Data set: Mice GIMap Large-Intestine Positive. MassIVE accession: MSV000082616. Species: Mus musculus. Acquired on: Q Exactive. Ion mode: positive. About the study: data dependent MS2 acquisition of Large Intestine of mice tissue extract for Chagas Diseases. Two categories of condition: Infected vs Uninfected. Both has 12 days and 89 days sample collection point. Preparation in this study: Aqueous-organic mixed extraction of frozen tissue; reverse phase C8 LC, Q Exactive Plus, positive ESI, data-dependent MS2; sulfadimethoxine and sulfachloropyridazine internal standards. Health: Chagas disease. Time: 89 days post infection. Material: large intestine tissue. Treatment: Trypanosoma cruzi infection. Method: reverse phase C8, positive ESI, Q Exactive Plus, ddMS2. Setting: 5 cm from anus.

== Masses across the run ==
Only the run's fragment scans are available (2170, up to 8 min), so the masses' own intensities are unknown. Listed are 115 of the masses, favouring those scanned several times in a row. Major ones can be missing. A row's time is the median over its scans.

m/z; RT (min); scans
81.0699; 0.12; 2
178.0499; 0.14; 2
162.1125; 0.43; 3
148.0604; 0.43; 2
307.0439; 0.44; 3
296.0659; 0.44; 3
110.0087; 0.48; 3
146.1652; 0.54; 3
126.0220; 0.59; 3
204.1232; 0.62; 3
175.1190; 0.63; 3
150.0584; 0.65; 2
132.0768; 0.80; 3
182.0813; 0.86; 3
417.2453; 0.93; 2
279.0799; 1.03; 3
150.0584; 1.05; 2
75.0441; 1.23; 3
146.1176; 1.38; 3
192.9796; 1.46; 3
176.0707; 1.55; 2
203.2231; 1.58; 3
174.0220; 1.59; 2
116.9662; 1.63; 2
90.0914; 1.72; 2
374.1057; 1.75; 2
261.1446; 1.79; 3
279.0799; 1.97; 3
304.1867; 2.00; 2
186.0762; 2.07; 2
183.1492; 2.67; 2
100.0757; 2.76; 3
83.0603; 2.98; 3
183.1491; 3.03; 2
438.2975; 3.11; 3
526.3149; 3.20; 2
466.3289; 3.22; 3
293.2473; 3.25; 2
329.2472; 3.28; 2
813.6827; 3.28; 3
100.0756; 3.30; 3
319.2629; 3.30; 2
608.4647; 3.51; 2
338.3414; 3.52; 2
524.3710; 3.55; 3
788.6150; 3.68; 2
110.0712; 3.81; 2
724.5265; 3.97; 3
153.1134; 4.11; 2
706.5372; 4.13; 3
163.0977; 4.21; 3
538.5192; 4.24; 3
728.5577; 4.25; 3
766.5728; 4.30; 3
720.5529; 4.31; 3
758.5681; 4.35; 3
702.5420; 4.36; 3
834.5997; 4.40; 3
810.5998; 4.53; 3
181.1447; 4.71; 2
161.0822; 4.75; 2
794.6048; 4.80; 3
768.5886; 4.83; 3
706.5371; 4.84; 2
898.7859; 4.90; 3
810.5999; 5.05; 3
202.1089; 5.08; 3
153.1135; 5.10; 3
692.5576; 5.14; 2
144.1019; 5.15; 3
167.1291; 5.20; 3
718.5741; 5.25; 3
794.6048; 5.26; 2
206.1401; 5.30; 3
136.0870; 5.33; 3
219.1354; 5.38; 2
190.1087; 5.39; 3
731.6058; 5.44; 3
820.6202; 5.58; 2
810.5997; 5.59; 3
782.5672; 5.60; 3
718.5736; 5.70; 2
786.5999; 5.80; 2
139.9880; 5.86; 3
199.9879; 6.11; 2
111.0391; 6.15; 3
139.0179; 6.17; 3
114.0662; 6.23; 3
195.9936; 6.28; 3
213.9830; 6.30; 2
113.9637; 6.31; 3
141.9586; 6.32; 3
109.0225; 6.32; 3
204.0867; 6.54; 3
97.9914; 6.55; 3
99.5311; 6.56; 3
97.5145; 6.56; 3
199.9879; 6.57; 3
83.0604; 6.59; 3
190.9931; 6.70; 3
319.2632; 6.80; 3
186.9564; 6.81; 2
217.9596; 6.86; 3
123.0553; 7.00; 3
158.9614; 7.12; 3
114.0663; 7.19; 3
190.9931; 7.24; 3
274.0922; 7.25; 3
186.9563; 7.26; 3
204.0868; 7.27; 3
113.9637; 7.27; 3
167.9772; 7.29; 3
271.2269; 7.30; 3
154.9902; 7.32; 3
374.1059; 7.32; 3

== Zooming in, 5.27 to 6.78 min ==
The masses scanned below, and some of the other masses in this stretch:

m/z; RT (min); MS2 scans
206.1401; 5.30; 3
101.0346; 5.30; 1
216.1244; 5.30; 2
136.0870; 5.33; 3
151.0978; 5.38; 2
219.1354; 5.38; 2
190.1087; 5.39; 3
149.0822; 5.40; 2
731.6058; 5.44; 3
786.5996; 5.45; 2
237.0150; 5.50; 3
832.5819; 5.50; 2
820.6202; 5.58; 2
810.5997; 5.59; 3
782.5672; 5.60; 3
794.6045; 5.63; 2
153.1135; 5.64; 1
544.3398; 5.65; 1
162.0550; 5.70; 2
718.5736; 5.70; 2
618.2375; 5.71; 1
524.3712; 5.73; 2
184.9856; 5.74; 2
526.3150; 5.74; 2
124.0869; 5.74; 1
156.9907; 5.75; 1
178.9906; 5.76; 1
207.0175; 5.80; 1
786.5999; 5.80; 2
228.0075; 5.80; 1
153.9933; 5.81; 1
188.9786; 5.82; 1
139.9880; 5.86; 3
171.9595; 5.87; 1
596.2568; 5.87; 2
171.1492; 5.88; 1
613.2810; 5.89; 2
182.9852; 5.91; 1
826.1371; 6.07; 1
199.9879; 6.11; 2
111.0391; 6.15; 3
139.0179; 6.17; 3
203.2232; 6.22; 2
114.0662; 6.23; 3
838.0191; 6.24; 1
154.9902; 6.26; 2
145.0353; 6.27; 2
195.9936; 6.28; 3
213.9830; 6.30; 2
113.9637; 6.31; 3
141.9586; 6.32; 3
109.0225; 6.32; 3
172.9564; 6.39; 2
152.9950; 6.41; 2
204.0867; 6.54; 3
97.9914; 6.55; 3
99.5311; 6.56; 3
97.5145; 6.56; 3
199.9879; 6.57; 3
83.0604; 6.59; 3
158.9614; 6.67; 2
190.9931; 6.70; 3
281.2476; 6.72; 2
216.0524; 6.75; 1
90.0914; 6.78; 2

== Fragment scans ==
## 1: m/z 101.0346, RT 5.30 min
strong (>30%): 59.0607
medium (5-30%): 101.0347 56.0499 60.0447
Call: Formula: undetermined. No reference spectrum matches.

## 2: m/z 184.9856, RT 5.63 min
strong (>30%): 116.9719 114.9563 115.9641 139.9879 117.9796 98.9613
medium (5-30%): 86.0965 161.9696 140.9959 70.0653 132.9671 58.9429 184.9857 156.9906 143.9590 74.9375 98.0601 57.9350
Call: Likely inorganic or metal-containing ion. Estimated probability 0.80.

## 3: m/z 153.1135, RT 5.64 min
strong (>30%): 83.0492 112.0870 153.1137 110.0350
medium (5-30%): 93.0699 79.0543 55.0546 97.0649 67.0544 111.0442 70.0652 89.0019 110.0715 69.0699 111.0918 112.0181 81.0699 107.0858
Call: Fragment formulas: 112.0870 C5H10N3+, 55.0546 C4H7+. Composition C7H13N4+; not identified further.

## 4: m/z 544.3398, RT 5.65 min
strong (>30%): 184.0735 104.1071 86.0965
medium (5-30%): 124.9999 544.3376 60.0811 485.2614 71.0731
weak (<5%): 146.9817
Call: Peaks explained: 184.0735 C5H15NO4P+, 104.1071 C5H14NO+, 86.0965 C5H12N+. Tentatively the lipid LPC 20:4 (C28H50NO7P, [M+H]+). Estimated probability 0.62.

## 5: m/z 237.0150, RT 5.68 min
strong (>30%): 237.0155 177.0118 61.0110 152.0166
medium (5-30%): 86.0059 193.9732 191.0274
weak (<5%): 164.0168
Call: [M+H]+ of C10H8N2OS2; best candidate, uncertain: 2-(4,5-dihydro-1,3-thiazol-2-yl)-1,3-benzothiazol-6-ol, Oc1ccc2nc(C3=NCCS3)sc2c1. Estimated probability 0.52. Class: Benzothiazoles.
Structure candidates for C10H8N2OS2 [M+H]+, most likely first:
2-(4,5-dihydro-1,3-thiazol-2-yl)-1,3-benzothiazol-6-ol, Oc1ccc2nc(C3=NCCS3)sc2c1 52%
2-(4,5-dihydro-1,3-thiazol-2-yl)-1,2-benzothiazol-3-one, O=c1c2ccccc2sn1C1=NCCS1 4%
2-(4,5-dihydro-1,3-thiazol-2-yl)-1,3-benzothiazol-4-ol, Oc1cccc2sc(C3=NCCS3)nc12 4%
other 40%

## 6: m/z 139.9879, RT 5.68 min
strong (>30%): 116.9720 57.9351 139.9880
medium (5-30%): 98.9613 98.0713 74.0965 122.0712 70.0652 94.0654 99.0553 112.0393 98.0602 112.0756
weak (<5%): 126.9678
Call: Likely inorganic or metal-containing ion. A better scan would help confirm this. Estimated probability 0.78.

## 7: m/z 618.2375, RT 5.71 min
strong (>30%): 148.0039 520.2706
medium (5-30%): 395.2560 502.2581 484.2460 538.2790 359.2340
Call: Fragment formulas: 538.2790 C26H45NNaO7S+, 520.2706 C26H43NNaO6S+. Tentatively 3-Sulfocholyltaurine, CC(CCC(=O)NCCS(=O)(=O)O)C1CCC2C3C(O)CC4CC(OS(=O)(=O)O)CCC4(C)C3CC(O)C12C or a related isomer (C26H45NO10S2, [M+Na]+). Estimated probability 0.52. Class: Steroids and steroid derivatives.
Structure candidates for C26H45NO10S2 [M+Na]+, most likely first:
3-Sulfocholyltaurine, CC(CCC(=O)NCCS(=O)(=O)O)C1CCC2C3C(O)CC4CC(OS(=O)(=O)O)CCC4(C)C3CC(O)C12C 11%
CC(CCC(=O)NCCS(=O)(=O)O)C1CCC2C3C(OS(=O)(=O)O)CC4CC(O)CCC4(C)C3CC(O)C12C 9%
CC(CCC(=O)NCCS(=O)(=O)O)C1CCC2C3C(OS(=O)(=O)O)C(O)C4CC(O)CCC4(C)C3CCC12C 7%
other 73%

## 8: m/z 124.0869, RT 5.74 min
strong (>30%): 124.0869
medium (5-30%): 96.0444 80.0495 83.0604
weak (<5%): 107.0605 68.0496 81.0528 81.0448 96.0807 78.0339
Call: Neutral losses: NH3 to 107.0605. Assigned product ions: 107.0605 C6H7N2+, 83.0604 C4H7N2+, 80.0495 C5H6N+. Composition C6H10N3+; not identified further. Estimated probability 1.00.

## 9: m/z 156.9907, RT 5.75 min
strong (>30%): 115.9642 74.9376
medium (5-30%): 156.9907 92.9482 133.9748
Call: Likely inorganic or metal-containing ion. Estimated probability 0.80.

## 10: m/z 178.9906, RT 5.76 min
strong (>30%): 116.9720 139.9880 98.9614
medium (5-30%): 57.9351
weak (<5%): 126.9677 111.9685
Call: Likely inorganic or metal-containing ion. A better scan would help confirm this. Estimated probability 0.78.

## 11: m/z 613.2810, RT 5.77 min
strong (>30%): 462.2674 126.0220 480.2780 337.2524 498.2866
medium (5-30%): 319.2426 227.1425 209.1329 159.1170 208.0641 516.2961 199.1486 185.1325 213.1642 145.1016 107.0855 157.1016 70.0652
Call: Peaks explained: 227.1425 C16H19O+, 126.0220 C2H8NO3S+. Composition C26H49N2O10S2+; not identified further. Estimated probability 0.97. Class: Steroids and steroid derivatives.

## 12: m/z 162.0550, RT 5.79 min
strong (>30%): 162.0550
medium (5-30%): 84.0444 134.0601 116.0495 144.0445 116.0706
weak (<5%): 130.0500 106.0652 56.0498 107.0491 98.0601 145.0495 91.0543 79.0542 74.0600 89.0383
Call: Neutral losses: H2O to 144.0445, CO to 134.0601, CH2O2 to 116.0495. Fragment formulas: 134.0601 C8H8NO+, 116.0495 C8H6N+. Likely formula C9H7NO2 ([M+H]+, ion C9H8NO2+). Estimated probability 0.89.
Structure candidates for C9H7NO2 [M+H]+, most likely first:
2,8-Quinolinediol, O=c1ccc2cccc(O)c2[nH]1 8%
Quinoline-4,8-diol, Oc1ccnc2c(O)cccc12 8%
3-hydroxy-1H-quinolin-2-one, O=c1[nH]c2ccccc2cc1O 4%
4,6-Dihydroxyquinoline, O=c1cc[nH]c2ccc(O)cc12 4%
1,5-isoquinolinediol, O=c1[nH]ccc2c(O)cccc12 3%
other 73%

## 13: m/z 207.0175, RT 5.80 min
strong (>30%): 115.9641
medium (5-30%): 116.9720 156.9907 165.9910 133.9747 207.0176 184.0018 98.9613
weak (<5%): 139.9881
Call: Likely inorganic or metal-containing ion. Estimated probability 0.80.

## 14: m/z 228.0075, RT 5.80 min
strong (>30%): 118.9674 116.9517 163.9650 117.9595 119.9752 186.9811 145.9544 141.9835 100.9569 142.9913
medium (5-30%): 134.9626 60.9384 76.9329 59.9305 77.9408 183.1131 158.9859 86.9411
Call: Likely inorganic or metal-containing ion. Estimated probability 0.80.

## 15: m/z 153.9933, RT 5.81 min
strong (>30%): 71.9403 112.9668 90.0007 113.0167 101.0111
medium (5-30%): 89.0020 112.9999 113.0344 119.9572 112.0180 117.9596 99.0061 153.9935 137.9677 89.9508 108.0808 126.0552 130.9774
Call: Likely inorganic or metal-containing ion. A better scan would help confirm this. Estimated probability 0.78.

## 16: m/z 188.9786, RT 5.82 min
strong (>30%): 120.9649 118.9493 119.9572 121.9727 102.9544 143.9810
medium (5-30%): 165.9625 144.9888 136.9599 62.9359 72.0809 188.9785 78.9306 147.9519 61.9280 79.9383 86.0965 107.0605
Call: Likely inorganic or metal-containing ion. Estimated probability 0.80.

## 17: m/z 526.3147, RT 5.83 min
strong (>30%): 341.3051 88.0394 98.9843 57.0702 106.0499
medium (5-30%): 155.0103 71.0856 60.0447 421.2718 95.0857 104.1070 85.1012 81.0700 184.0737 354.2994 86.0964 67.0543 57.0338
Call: Fragment formulas: 341.3051 C21H41O3+, 98.9843 H4O4P+, 88.0394 C3H6NO2+. Tentatively the lipid LPS 18:0 (C24H48NO9P, [M+H]+). Estimated probability 0.70.

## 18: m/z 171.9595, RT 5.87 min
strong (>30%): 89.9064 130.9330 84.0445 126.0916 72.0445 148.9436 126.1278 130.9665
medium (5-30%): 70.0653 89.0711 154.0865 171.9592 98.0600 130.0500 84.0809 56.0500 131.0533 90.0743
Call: Formula: undetermined. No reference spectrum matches.

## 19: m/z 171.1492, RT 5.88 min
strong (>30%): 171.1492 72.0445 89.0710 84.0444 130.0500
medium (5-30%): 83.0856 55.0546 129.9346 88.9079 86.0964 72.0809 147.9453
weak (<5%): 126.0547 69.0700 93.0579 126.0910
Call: Assigned ions: 89.0710 C3H9N2O+, 72.0445 C3H6NO+. Tentatively 3-Cyclohexyl-1,1-dimethylurea, CN(C)C(=O)NC1CCCCC1 or a related isomer (C9H18N2O, [M+H]+). Estimated probability 0.50.
Structure candidates for C9H18N2O [M+H]+, most likely first:
3-Cyclohexyl-1,1-dimethylurea, CN(C)C(=O)NC1CCCCC1 45%
other 55%

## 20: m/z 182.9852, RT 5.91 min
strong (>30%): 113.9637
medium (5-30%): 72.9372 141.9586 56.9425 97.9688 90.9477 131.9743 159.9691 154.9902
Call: Likely inorganic or metal-containing ion. Estimated probability 0.80.

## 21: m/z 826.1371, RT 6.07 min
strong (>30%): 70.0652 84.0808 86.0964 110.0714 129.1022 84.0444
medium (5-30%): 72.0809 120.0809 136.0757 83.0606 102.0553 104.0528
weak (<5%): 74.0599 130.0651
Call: Fragments with one fitting formula: 129.1022 C6H13N2O+, 110.0714 C5H8N3+, 86.0964 C5H12N+, 84.0808 C5H10N+, 70.0652 C4H8N+. Formula: undetermined. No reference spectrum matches.

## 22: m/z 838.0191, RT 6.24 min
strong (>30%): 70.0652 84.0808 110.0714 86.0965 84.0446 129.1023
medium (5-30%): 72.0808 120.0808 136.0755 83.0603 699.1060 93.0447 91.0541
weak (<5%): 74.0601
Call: Fragments with one fitting formula: 110.0714 C5H8N3+, 86.0965 C5H12N+, 84.0808 C5H10N+, 84.0446 C4H6NO+, 70.0652 C4H8N+. Formula: undetermined. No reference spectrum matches.

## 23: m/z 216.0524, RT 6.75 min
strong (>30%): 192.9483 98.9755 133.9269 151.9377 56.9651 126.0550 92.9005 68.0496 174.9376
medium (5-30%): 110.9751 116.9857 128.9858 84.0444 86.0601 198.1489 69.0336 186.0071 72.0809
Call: Fragments with one fitting formula: 126.0550 C6H8NO2+, 86.0601 C4H8NO+, 84.0444 C4H6NO+, 69.0336 C4H5O+, 68.0496 C4H6N+. Formula: undetermined. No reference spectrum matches.

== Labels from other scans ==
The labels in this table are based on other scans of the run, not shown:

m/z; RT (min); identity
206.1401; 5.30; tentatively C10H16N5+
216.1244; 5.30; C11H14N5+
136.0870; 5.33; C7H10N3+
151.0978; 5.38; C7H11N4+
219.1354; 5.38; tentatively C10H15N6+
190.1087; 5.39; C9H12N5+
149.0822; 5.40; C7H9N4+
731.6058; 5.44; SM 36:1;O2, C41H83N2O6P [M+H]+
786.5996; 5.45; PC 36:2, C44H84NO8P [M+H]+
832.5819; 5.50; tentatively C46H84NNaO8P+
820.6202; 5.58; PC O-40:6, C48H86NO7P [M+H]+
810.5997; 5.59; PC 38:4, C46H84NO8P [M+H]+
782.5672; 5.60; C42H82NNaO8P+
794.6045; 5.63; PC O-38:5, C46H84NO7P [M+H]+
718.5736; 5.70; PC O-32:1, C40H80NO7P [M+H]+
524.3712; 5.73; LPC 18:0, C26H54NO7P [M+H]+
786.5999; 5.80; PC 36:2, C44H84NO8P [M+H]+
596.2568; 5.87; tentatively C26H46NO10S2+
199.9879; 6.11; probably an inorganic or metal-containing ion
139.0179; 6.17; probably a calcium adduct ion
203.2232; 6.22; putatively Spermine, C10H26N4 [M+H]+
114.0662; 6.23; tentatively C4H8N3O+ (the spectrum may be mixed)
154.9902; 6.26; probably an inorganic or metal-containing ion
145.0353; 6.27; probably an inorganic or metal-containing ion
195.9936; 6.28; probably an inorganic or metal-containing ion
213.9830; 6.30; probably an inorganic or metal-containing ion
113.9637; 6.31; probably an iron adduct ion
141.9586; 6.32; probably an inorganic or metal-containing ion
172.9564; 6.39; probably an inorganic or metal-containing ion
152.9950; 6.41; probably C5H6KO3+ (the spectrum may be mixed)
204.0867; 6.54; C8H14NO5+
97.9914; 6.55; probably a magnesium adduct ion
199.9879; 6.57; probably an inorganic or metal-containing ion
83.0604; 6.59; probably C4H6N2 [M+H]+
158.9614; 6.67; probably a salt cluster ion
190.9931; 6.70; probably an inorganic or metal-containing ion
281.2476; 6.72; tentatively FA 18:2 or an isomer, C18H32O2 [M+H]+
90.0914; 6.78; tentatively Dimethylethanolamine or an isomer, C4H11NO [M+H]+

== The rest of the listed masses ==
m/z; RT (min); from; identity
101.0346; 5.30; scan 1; unknown
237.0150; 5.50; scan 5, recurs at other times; tentatively 2-(4,5-dihydro-1,3-thiazol-2-yl)-1,3-benzothiazol-6-ol, C10H8N2OS2 [M+H]+ (perhaps background, or a peak's tail)
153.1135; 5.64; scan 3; probably C7H13N4+
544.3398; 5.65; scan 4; tentatively LPC 20:4, C28H50NO7P [M+H]+
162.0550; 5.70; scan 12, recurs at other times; probably C9H7NO2 [M+H]+ (perhaps background, or a peak's tail)
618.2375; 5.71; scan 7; tentatively 3-Sulfocholyltaurine or an isomer, C26H45NO10S2 [M+Na]+
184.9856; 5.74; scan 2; probably an inorganic or metal-containing ion
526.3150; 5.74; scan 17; tentatively LPS 18:0, C24H48NO9P [M+H]+
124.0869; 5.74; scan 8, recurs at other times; C6H10N3+ (perhaps background, or a peak's tail)
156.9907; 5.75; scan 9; probably an inorganic or metal-containing ion
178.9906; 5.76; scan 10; probably an inorganic or metal-containing ion
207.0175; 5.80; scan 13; probably an inorganic or metal-containing ion
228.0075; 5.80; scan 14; probably an inorganic or metal-containing ion
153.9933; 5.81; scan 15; probably an inorganic or metal-containing ion
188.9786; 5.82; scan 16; probably an inorganic or metal-containing ion
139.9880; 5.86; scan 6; probably an inorganic or metal-containing ion
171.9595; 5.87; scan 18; unknown
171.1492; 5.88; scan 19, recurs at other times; tentatively 3-Cyclohexyl-1,1-dimethylurea or an isomer, C9H18N2O [M+H]+ (perhaps background, or a peak's tail)
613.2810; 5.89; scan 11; C26H49N2O10S2+
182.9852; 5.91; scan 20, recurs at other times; probably an inorganic or metal-containing ion (perhaps background, or a peak's tail)
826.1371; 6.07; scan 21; unknown
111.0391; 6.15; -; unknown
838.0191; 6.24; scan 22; unknown
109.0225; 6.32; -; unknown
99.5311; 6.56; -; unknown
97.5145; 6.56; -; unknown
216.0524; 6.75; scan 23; unknown